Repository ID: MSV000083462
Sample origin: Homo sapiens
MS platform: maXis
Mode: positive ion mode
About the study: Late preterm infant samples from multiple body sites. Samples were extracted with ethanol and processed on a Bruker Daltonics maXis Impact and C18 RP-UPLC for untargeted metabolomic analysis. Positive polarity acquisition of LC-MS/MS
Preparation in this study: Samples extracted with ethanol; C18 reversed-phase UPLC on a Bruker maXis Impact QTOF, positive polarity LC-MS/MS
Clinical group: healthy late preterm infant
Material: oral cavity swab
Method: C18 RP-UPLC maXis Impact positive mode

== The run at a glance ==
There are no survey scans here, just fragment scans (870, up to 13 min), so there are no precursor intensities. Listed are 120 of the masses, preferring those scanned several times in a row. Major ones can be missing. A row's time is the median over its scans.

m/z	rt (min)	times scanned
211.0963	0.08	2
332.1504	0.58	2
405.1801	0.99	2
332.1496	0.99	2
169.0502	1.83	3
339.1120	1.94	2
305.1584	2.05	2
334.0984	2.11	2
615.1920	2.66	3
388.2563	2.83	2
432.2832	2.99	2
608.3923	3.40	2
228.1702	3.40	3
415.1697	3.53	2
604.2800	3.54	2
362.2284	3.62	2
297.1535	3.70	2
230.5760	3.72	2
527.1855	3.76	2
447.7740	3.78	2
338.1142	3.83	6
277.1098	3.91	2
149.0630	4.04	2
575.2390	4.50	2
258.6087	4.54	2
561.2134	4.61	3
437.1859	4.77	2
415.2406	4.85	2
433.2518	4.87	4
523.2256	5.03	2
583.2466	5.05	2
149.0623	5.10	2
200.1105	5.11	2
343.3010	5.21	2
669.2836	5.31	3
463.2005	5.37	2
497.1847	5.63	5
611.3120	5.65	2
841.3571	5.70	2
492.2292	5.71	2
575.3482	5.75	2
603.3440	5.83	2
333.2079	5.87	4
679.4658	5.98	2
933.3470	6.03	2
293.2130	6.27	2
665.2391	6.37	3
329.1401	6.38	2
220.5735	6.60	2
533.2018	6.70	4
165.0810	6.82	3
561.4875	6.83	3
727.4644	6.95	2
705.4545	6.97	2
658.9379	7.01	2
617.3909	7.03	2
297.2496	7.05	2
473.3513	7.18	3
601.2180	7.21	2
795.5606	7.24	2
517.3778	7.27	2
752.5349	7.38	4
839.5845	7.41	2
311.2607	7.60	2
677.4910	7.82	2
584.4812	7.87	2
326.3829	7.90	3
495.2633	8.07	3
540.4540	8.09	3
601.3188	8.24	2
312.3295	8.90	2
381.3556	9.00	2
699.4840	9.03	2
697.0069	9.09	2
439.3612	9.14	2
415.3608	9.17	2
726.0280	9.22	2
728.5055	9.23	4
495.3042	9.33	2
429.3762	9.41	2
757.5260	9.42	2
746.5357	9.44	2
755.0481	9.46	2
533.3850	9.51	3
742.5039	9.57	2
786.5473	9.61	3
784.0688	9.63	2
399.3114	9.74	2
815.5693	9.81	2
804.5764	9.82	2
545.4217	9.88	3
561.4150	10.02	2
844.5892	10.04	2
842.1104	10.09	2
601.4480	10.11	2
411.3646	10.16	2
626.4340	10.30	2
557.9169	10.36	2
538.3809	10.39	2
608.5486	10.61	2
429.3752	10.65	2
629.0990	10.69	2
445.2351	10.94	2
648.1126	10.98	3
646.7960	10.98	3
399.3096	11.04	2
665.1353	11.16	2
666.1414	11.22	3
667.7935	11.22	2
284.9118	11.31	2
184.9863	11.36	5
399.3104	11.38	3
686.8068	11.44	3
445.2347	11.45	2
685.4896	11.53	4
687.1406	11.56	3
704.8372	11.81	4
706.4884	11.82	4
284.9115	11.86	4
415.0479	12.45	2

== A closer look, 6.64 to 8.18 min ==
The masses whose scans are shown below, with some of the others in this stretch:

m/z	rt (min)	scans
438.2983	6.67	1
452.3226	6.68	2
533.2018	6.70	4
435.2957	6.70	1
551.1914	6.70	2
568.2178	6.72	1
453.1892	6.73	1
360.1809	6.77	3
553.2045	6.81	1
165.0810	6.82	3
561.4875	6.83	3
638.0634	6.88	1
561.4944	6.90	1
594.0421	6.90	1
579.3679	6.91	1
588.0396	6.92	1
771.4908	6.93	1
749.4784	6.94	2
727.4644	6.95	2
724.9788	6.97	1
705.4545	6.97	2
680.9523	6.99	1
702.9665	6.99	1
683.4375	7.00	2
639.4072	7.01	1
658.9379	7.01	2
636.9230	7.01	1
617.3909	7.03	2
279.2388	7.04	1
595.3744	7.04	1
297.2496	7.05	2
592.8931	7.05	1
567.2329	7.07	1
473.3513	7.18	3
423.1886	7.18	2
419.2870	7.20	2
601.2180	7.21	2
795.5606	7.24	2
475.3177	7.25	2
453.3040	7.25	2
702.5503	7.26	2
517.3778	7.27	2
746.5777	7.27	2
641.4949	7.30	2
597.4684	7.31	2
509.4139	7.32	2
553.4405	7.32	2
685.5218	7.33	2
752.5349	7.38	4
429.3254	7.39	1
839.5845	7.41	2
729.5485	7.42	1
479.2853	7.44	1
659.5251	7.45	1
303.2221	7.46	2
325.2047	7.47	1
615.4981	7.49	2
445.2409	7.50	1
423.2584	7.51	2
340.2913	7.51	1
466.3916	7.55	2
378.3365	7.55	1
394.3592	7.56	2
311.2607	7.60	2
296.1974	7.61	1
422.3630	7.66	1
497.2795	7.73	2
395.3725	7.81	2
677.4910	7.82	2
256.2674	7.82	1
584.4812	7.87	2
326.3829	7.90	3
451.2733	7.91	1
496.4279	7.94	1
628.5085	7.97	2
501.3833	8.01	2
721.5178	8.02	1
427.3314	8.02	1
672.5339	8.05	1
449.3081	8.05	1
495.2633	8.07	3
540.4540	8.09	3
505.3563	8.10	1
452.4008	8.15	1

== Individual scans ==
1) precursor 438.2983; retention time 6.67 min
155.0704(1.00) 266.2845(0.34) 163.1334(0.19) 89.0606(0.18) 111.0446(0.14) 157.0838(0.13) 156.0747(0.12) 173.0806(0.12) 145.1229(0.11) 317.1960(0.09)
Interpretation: Tentatively the lipid LPE O-16:1 (C21H44NO6P, [M+H]+). (p = 0.52).
Assigned peaks:
  111.0446 C6H7O2+
  145.1229 C8H17O2+
  155.0704 C8H11O3+
  163.1334 C8H19O3+
  266.2845 C18H36N+

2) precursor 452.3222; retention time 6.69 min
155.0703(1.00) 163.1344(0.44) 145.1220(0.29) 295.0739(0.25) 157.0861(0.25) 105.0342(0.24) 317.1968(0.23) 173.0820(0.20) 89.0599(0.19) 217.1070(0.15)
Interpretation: [M+NH4]+ of C22H42O8; best candidate, uncertain: Bis[2-(2-butoxyethoxy)ethyl] hexandioate, CCCCOCCOCCOC(=O)CCCCC(=O)OCCOCCOCCCC. (p = 0.66).
Assigned peaks:
  89.0599 C4H9O2+
  105.0342 C7H5O+
  145.1220 C8H17O2+
  155.0703 C8H11O3+
  157.0861 C8H13O3+
  163.1344 C8H19O3+
  173.0820 C8H13O4+
  217.1070 C10H17O5+
Possible structures for C22H42O8 [M+NH4]+ (probability):
  Bis[2-(2-butoxyethoxy)ethyl] hexandioate, CCCCOCCOCCOC(=O)CCCCC(=O)OCCOCCOCCCC, p=0.66
  bis[2-[2-(2-methylpropoxy)ethoxy]ethyl] hexanedioate, CC(C)COCCOCCOC(=O)CCCCC(=O)OCCOCCOCC(C)C, p=0.05
  other, p=0.29

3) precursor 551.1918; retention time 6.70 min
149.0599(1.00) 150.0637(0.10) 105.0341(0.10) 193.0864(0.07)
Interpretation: Ion formula C30H31O10+; adduct and structure open. (p = 0.96). Class: Benzene and substituted derivatives. A better scan would help confirm this.
Assigned peaks:
  105.0341 C7H5O+
  149.0599 C9H9O2+
  193.0864 C11H13O3+

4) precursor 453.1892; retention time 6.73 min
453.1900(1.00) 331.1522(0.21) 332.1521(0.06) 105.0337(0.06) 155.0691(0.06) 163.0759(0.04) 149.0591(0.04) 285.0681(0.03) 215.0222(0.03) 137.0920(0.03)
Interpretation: Ion formula probably C24H30NaO7+. (p = 0.72).
Assigned peaks:
  105.0337 C7H5O+
  155.0691 C6H12NaO3+
  163.0759 C10H11O2+
  215.0222 C8H7O7+
  453.1900 precursor
Possible structures for C24H30O7 [M+Na]+ (probability):
  CC(COCCOCCOCC(C)OC(=O)c1ccccc1)OC(=O)c1ccccc1, p=0.26
  O=C(OCCCOCCOCCOCCCOC(=O)c1ccccc1)c1ccccc1 (in silico), p=0.03
  other, p=0.71

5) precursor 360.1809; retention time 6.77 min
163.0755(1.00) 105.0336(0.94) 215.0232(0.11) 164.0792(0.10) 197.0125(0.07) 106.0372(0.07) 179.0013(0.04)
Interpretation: [M+NH4]+ of C20H22O5; best candidate, uncertain: Di(propylene glycol) dibenzoate, CC(COCC(C)OC(=O)c1ccccc1)OC(=O)c1ccccc1. (p = 0.62). Class: Benzene and substituted derivatives.
Assigned peaks:
  105.0336 C7H5O+
  163.0755 C10H11O2+
Possible structures for C20H22O5 [M+NH4]+ (probability):
  Di(propylene glycol) dibenzoate, CC(COCC(C)OC(=O)c1ccccc1)OC(=O)c1ccccc1, p=0.62
  2-(2-benzoyloxypropoxy)propyl benzoate, CC(COC(=O)c1ccccc1)OCC(C)OC(=O)c1ccccc1, p=0.14
  2-(1-benzoyloxypropan-2-yloxy)propyl benzoate, CC(COC(=O)c1ccccc1)OC(C)COC(=O)c1ccccc1, p=0.06
  3-(3-benzoyloxypropoxy)propyl benzoate, O=C(OCCCOCCCOC(=O)c1ccccc1)c1ccccc1, p=0.04
  other, p=0.14

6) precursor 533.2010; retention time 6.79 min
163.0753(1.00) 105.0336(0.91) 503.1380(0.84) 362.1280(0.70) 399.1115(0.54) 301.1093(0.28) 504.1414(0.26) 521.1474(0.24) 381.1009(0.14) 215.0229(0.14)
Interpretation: Ion formula probably C26H26FN8O4+. The call may need more than this one scan. (p = 0.63).
Possible structures for C26H25FN8O4 [M+H]+ (probability):
  C#CCN(Cc1cc2c(=O)[nH]c(C)nc2cc1C)c1ccc(C(=O)NC(CCc2nn[nH]n2)C(=O)O)c(F)c1, p=0.43
  other, p=0.57

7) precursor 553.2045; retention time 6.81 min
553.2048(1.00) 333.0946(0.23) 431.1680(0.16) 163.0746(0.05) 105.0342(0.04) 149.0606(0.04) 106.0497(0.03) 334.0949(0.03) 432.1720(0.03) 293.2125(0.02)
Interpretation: Likely formula C28H34O10 ([M+Na]+, ion C28H34NaO10+). (p = 0.73).
Assigned peaks:
  105.0342 C7H5O+
  149.0606 C9H9O2+
  553.2048 precursor
Possible structures for C28H34O10 [M+Na]+ (probability):
  bis[2-(2-benzoyloxyethoxy)ethyl] hexanedioate, O=C(CCCCC(=O)OCCOCCOC(=O)c1ccccc1)OCCOCCOC(=O)c1ccccc1, p=0.07
  O=C(CCC(=O)OCCOCCOC(=O)c1ccccc1)OCCCOCCCOC(=O)c1ccccc1 (in silico), p=0.04
  other, p=0.89

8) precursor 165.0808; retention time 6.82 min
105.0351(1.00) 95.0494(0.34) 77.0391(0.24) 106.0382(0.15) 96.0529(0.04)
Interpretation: Ion formula probably C10H11O2+. The selected precursor is its M+2 isotope peak. (p = 0.70)

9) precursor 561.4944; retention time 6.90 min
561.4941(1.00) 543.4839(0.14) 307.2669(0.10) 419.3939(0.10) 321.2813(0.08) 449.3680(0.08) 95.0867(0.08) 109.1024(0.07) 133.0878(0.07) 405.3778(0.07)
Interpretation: Ion formula probably C36H65O4+. A better scan would help confirm this. (p = 0.80).
Assigned peaks:
  95.0867 C7H11+
  109.1024 C8H13+
  307.2669 C20H35O2+
  321.2813 C21H37O2+
  405.3778 C27H49O2+
  419.3939 C28H51O2+
  449.3680 C28H49O4+
  543.4839 C36H63O3+
  561.4941 precursor

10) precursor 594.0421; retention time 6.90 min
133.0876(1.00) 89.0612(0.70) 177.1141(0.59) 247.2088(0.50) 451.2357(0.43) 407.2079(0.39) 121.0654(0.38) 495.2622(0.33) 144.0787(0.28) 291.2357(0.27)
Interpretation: Low-mass fragments fit 89.0612 C4H9O2+. Often a marker: 89.0612 (polyethylene glycol unit); isomers are possible.

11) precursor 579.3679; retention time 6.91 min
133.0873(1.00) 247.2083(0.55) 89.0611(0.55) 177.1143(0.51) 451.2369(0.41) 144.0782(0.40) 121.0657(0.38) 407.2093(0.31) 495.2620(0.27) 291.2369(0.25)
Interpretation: Low-mass fragments fit 89.0611 C4H9O2+. Often a marker: 89.0611 (polyethylene glycol unit); isomers are possible.

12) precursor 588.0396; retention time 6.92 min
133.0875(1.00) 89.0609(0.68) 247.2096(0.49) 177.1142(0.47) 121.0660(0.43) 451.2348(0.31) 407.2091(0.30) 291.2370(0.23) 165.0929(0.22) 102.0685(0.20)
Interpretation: Low-mass fragments fit 89.0609 C4H9O2+. Often a marker: 89.0609 (polyethylene glycol unit); isomers are possible.

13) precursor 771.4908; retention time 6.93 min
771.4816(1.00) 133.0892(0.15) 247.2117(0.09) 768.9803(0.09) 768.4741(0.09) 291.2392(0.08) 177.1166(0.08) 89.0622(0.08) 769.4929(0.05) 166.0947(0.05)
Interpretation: No annotation.

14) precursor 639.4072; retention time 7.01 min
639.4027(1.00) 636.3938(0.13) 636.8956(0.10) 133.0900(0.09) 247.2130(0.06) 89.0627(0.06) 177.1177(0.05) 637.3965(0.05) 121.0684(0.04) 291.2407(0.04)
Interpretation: Ion formula probably C33H60NaO10+. A better scan would help confirm this.

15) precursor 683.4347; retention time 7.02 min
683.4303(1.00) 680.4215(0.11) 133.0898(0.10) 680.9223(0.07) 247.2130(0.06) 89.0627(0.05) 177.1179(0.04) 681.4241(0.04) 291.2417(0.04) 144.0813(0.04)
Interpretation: Ion formula probably C35H64NaO11+. A better scan would help confirm this.

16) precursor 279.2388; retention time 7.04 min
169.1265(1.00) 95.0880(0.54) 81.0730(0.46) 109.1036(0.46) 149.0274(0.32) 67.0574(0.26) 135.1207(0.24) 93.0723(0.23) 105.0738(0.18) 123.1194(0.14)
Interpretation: Unassigned.

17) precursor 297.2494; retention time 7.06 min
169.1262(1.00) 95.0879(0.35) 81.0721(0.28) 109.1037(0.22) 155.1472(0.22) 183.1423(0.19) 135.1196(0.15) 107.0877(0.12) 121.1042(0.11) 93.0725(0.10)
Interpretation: Low-mass fragments fit 95.0879 C7H11+, 81.0721 C6H9+.

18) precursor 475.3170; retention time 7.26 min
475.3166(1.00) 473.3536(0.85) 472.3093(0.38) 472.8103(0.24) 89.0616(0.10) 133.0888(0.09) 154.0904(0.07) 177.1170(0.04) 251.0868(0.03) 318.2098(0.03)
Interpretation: Ion formula probably C27H43N2O5+. The call may need more than this one scan. Much of the strong signal is not assigned to this ion.

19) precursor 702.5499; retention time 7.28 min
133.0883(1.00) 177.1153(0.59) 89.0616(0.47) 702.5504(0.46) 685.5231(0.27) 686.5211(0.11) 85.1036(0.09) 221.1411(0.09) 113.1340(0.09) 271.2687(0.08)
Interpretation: Neutral losses: NH3 to 685.5231. Low-mass fragments fit 113.1340 C8H17+, 89.0616 C4H9O2+. Often a marker: 89.0616 (polyethylene glycol unit); isomers are possible.

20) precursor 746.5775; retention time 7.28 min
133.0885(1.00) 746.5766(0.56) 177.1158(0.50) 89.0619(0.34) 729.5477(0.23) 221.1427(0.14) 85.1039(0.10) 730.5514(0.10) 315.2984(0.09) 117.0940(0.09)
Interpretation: Neutral losses: NH3 to 729.5477. Low-mass fragments fit 89.0619 C4H9O2+. Often a marker: 89.0619 (polyethylene glycol unit); isomers are possible.

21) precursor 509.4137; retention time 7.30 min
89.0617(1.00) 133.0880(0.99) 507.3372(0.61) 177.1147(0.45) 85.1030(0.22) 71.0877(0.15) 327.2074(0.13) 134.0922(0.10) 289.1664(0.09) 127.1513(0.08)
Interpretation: Low-mass fragments fit 89.0617 C4H9O2+, 85.1030 C6H13+, 71.0877 C5H11+. Often a marker: 89.0617 (polyethylene glycol unit); isomers are possible.

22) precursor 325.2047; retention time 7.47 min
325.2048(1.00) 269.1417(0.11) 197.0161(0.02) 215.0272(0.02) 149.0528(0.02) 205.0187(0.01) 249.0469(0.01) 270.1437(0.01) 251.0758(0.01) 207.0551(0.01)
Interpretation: Neutral losses: C4H8 to 269.1417.

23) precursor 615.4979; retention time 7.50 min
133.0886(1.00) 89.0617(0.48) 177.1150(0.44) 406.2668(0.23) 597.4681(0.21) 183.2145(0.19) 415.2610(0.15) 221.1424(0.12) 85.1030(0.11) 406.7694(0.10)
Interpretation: Candidate ion formulas, none certain: C34H67N2O7+ 0.12. Low-mass fragments fit 89.0617 C4H9O2+, 85.1030 C6H13+. Often a marker: 89.0617 (polyethylene glycol unit); isomers are possible.

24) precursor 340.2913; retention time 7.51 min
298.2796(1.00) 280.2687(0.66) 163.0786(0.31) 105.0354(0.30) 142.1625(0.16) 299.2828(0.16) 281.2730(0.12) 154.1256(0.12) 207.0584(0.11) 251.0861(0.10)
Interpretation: Neutral losses: C2H2O to 298.2796, C2H4O2 to 280.2687.

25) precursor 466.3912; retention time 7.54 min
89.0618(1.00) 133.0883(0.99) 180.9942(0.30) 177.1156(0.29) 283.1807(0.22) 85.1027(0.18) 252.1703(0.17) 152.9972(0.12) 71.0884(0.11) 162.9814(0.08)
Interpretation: Low-mass fragments fit 89.0618 C4H9O2+, 85.1027 C6H13+. Often a marker: 89.0618 (polyethylene glycol unit); isomers are possible.

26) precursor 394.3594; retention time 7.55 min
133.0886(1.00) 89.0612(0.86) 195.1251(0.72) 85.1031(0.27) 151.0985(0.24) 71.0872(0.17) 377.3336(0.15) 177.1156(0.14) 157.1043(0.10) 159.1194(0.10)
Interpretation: Neutral losses: NH3 to 377.3336. Low-mass fragments fit 89.0612 C4H9O2+, 85.1031 C6H13+, 71.0872 C5H11+. Often a marker: 89.0612 (polyethylene glycol unit); isomers are possible.

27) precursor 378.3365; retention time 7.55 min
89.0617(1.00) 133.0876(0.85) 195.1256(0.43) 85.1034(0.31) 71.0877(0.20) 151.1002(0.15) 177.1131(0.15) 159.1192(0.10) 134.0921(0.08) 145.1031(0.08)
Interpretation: Low-mass fragments fit 89.0617 C4H9O2+, 85.1034 C6H13+, 71.0877 C5H11+. Often a marker: 89.0617 (polyethylene glycol unit); isomers are possible.

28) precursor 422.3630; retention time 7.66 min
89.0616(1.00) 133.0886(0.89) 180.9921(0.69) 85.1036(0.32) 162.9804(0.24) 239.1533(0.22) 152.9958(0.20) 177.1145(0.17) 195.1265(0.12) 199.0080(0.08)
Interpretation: Low-mass fragments fit 89.0616 C4H9O2+. Often a marker: 89.0616 (polyethylene glycol unit); isomers are possible.

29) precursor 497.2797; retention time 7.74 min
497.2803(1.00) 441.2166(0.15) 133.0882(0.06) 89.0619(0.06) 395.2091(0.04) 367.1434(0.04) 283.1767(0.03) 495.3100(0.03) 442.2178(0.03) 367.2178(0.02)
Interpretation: Neutral losses: C4H8 to 441.2166. Low-mass fragments fit 89.0619 C4H9O2+. Often a marker: 89.0619 (polyethylene glycol unit); isomers are possible.

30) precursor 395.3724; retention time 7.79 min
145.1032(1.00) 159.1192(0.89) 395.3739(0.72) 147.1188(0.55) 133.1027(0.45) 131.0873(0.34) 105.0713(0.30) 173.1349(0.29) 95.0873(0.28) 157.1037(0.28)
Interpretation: Ion formula probably C29H47+. (p = 0.89). Class: Steroids and steroid derivatives. A better scan would help confirm this.
Assigned peaks:
  95.0873 C7H11+
  105.0713 C8H9+
  131.0873 C10H11+
  133.1027 C10H13+
  145.1032 C11H13+
  147.1188 C11H15+
  157.1037 C12H13+
  159.1192 C12H15+
  173.1349 C13H17+
  395.3739 precursor

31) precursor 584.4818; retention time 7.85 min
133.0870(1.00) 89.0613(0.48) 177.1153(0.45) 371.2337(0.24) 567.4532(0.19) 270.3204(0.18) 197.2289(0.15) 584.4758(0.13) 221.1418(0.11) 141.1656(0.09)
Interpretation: Ion formula probably C34H66NO6+. The call may need more than this one scan. (p = 0.50).
Assigned peaks:
  141.1656 C10H21+
  197.2289 C14H29+

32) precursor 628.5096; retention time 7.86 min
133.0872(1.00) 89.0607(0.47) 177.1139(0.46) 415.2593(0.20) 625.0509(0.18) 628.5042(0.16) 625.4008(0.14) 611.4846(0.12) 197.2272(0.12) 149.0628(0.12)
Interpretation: Neutral losses: NH3 to 611.4846. Low-mass fragments fit 89.0607 C4H9O2+. Often a marker: 89.0607 (polyethylene glycol unit); isomers are possible.

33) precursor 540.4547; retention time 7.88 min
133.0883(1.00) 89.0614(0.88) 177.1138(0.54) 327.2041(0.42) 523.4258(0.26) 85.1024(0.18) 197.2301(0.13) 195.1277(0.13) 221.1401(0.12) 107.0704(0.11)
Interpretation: Tentatively CCCCCCCCCCCCCCOCCOCCOCCOCCOCCOCCOCCO or a related isomer (C28H58O8, [M+NH4]+). A better scan would help confirm this. (p = 0.58).
Assigned peaks:
  85.1024 C6H13+
  107.0704 C4H11O3+
  327.2041 C14H31O8+
  523.4258 C28H59O8+

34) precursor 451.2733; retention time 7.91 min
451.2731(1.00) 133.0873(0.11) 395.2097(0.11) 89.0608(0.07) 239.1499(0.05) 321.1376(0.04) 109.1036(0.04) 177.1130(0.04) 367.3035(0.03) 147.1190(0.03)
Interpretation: Neutral losses: C4H8 to 395.2097. Low-mass fragments fit 109.1036 C8H13+, 89.0608 C4H9O2+. Often a marker: 89.0608 (polyethylene glycol unit); isomers are possible.

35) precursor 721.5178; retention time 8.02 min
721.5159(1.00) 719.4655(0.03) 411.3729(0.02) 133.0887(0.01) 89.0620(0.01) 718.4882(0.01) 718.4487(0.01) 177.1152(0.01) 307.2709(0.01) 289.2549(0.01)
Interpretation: Ion formula probably C38H73O12+. Another ion of the same compound would help confirm this.

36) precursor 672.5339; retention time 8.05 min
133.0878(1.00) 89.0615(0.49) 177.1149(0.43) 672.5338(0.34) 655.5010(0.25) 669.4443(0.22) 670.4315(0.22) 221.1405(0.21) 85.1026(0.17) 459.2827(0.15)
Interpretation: Likely formula C34H70O11 ([M+NH4]+, ion C34H74NO11+). A better scan would help confirm this. (p = 0.75).
Assigned peaks:
  85.1026 C6H13+
  89.0615 C4H9O2+
  133.0878 C6H13O3+
  177.1149 C8H17O4+
  221.1405 C10H21O5+
  459.2827 C20H43O11+
  655.5010 C34H71O11+
  672.5338 precursor
Possible structures for C34H70O11 [M+NH4]+ (probability):
  CCCCCCCCCCCCCCOCCOCCOCCOCCOCCOCCOCCOCCOCCOCCO, p=0.35
  other, p=0.65

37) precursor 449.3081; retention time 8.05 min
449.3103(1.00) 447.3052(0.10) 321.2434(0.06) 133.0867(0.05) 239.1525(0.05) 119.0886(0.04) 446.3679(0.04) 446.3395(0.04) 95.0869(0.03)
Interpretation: Ion formula probably C28H42NaO3+. Another ion of the same compound would help confirm this.

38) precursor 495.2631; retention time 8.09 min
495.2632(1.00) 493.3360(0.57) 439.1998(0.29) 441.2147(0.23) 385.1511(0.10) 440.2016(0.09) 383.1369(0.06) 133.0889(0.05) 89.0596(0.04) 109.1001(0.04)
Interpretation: Ion formula probably C30H40O4P+. A better scan would help confirm this.

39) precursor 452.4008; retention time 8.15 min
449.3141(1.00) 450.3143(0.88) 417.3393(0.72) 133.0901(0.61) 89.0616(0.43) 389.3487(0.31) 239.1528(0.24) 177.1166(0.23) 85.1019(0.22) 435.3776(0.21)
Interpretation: Ion formula probably C24H54NO6+. A better scan would help confirm this. Much of the strong signal is not assigned to this ion.

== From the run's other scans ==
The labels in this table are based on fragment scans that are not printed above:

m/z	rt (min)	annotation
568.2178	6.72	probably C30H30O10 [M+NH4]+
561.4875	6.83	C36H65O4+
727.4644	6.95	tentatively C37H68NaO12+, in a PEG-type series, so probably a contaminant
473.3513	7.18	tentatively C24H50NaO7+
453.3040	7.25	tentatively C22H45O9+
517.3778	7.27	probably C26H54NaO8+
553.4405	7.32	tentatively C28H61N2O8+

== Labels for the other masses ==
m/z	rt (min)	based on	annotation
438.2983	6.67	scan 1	tentatively LPE O-16:1, C21H44NO6P [M+H]+
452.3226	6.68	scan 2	tentatively Bis[2-(2-butoxyethoxy)ethyl] hexandioate, C22H42O8 [M+NH4]+, usually a lab contaminant
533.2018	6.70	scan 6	tentatively C26H26FN8O4+
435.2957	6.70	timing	probably [M+H]+ of the molecule that gives 452.3226 (tentatively Bis[2-(2-butoxyethoxy)ethyl] hexandioate), usually a lab contaminant
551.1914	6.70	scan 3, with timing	probably [M+H]+ of the molecule that gives 568.2178 (C30H30O10)
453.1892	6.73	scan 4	tentatively C24H30NaO7+
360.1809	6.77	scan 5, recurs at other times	tentatively Di(propylene glycol) dibenzoate, C20H22O5 [M+NH4]+, usually a lab contaminant (perhaps background, or a peak's tail)
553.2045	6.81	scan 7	probably C28H34O10 [M+Na]+
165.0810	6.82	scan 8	perhaps an isotope peak of C10H11O2+
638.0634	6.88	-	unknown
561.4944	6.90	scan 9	tentatively C36H65O4+
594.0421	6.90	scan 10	unknown
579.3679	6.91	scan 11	unknown
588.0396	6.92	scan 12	unknown
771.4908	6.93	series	likely an ethoxylated polymer, in a series with steps of C2H4O
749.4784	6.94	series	likely an ethoxylated polymer, in a series with steps of C2H4O
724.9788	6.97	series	likely an ethoxylated polymer, in a series with steps of C2H4O
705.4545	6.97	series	likely an ethoxylated polymer, in a series with steps of C2H4O
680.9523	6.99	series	likely an ethoxylated polymer, in a series with steps of C2H4O
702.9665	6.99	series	likely an ethoxylated polymer, in a series with steps of C2H4O
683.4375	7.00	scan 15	tentatively C35H64NaO11+, in a PEG-type series, so probably a contaminant
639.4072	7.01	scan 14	tentatively C33H60NaO10+
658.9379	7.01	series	likely an ethoxylated polymer, in a series with steps of C2H4O
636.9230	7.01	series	likely an ethoxylated polymer, in a series with steps of C2H4O
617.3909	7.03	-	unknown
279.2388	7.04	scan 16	unknown
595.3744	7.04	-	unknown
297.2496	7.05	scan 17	unknown
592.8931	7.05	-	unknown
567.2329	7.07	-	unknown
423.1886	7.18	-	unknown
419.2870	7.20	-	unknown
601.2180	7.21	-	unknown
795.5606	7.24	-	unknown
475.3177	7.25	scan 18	tentatively C27H43N2O5+ (the spectrum may be mixed)
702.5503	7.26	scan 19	unknown
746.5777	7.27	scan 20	unknown
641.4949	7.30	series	likely an ethoxylated polymer, in a series with steps of C2H4O
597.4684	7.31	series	likely an ethoxylated polymer, in a series with steps of C2H4O
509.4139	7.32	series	likely an ethoxylated polymer, in a series with steps of C2H4O
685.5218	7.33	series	likely an ethoxylated polymer, in a series with steps of C2H4O
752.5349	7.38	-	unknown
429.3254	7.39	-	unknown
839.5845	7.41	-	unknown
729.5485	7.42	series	likely an ethoxylated polymer, in a series with steps of C2H4O
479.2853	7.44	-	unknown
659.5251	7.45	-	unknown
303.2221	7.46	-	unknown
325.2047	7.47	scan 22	unknown
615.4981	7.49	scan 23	unknown
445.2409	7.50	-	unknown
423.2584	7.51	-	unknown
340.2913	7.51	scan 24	unknown
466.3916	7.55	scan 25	unknown
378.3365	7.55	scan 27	unknown
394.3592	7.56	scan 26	unknown
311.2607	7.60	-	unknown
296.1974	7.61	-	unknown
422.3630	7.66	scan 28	unknown
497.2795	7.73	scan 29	unknown
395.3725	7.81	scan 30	tentatively C29H47+
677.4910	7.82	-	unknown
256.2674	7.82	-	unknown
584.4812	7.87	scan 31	tentatively C34H66NO6+, in a PEG-type series, so probably a contaminant
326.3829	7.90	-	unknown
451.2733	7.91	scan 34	unknown
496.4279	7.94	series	likely an ethoxylated polymer, in a series with steps of C2H4O
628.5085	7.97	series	likely an ethoxylated polymer, in a series with steps of C2H4O
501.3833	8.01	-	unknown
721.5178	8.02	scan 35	tentatively C38H73O12+
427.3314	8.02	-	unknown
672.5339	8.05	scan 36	probably C34H70O11 [M+NH4]+, in a PEG-type series, so probably a contaminant
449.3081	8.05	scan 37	tentatively C28H42NaO3+
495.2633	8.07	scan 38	tentatively C30H40O4P+
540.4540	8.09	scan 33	tentatively CCCCCCCCCCCCCCOCCOCCOCCOCCOCCOCCOCCO or an isomer, C28H58O8 [M+NH4]+, usually a lab contaminant
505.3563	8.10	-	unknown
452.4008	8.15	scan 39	tentatively C24H54NO6+ (the spectrum may be mixed), in a PEG-type series, so probably a contaminant

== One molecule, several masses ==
- At 6.68 min, 2 masses probably come from one molecule, tentatively Bis[2-(2-butoxyethoxy)ethyl] hexandioate (C22H42O8), usually a lab contaminant: 452.3226 [M+NH4]+ and 435.2957 [M+H]+.
- At 6.72 min, 2 masses probably come from one molecule, C30H30O10: 568.2178 [M+NH4]+ and 551.1914 [M+H]+.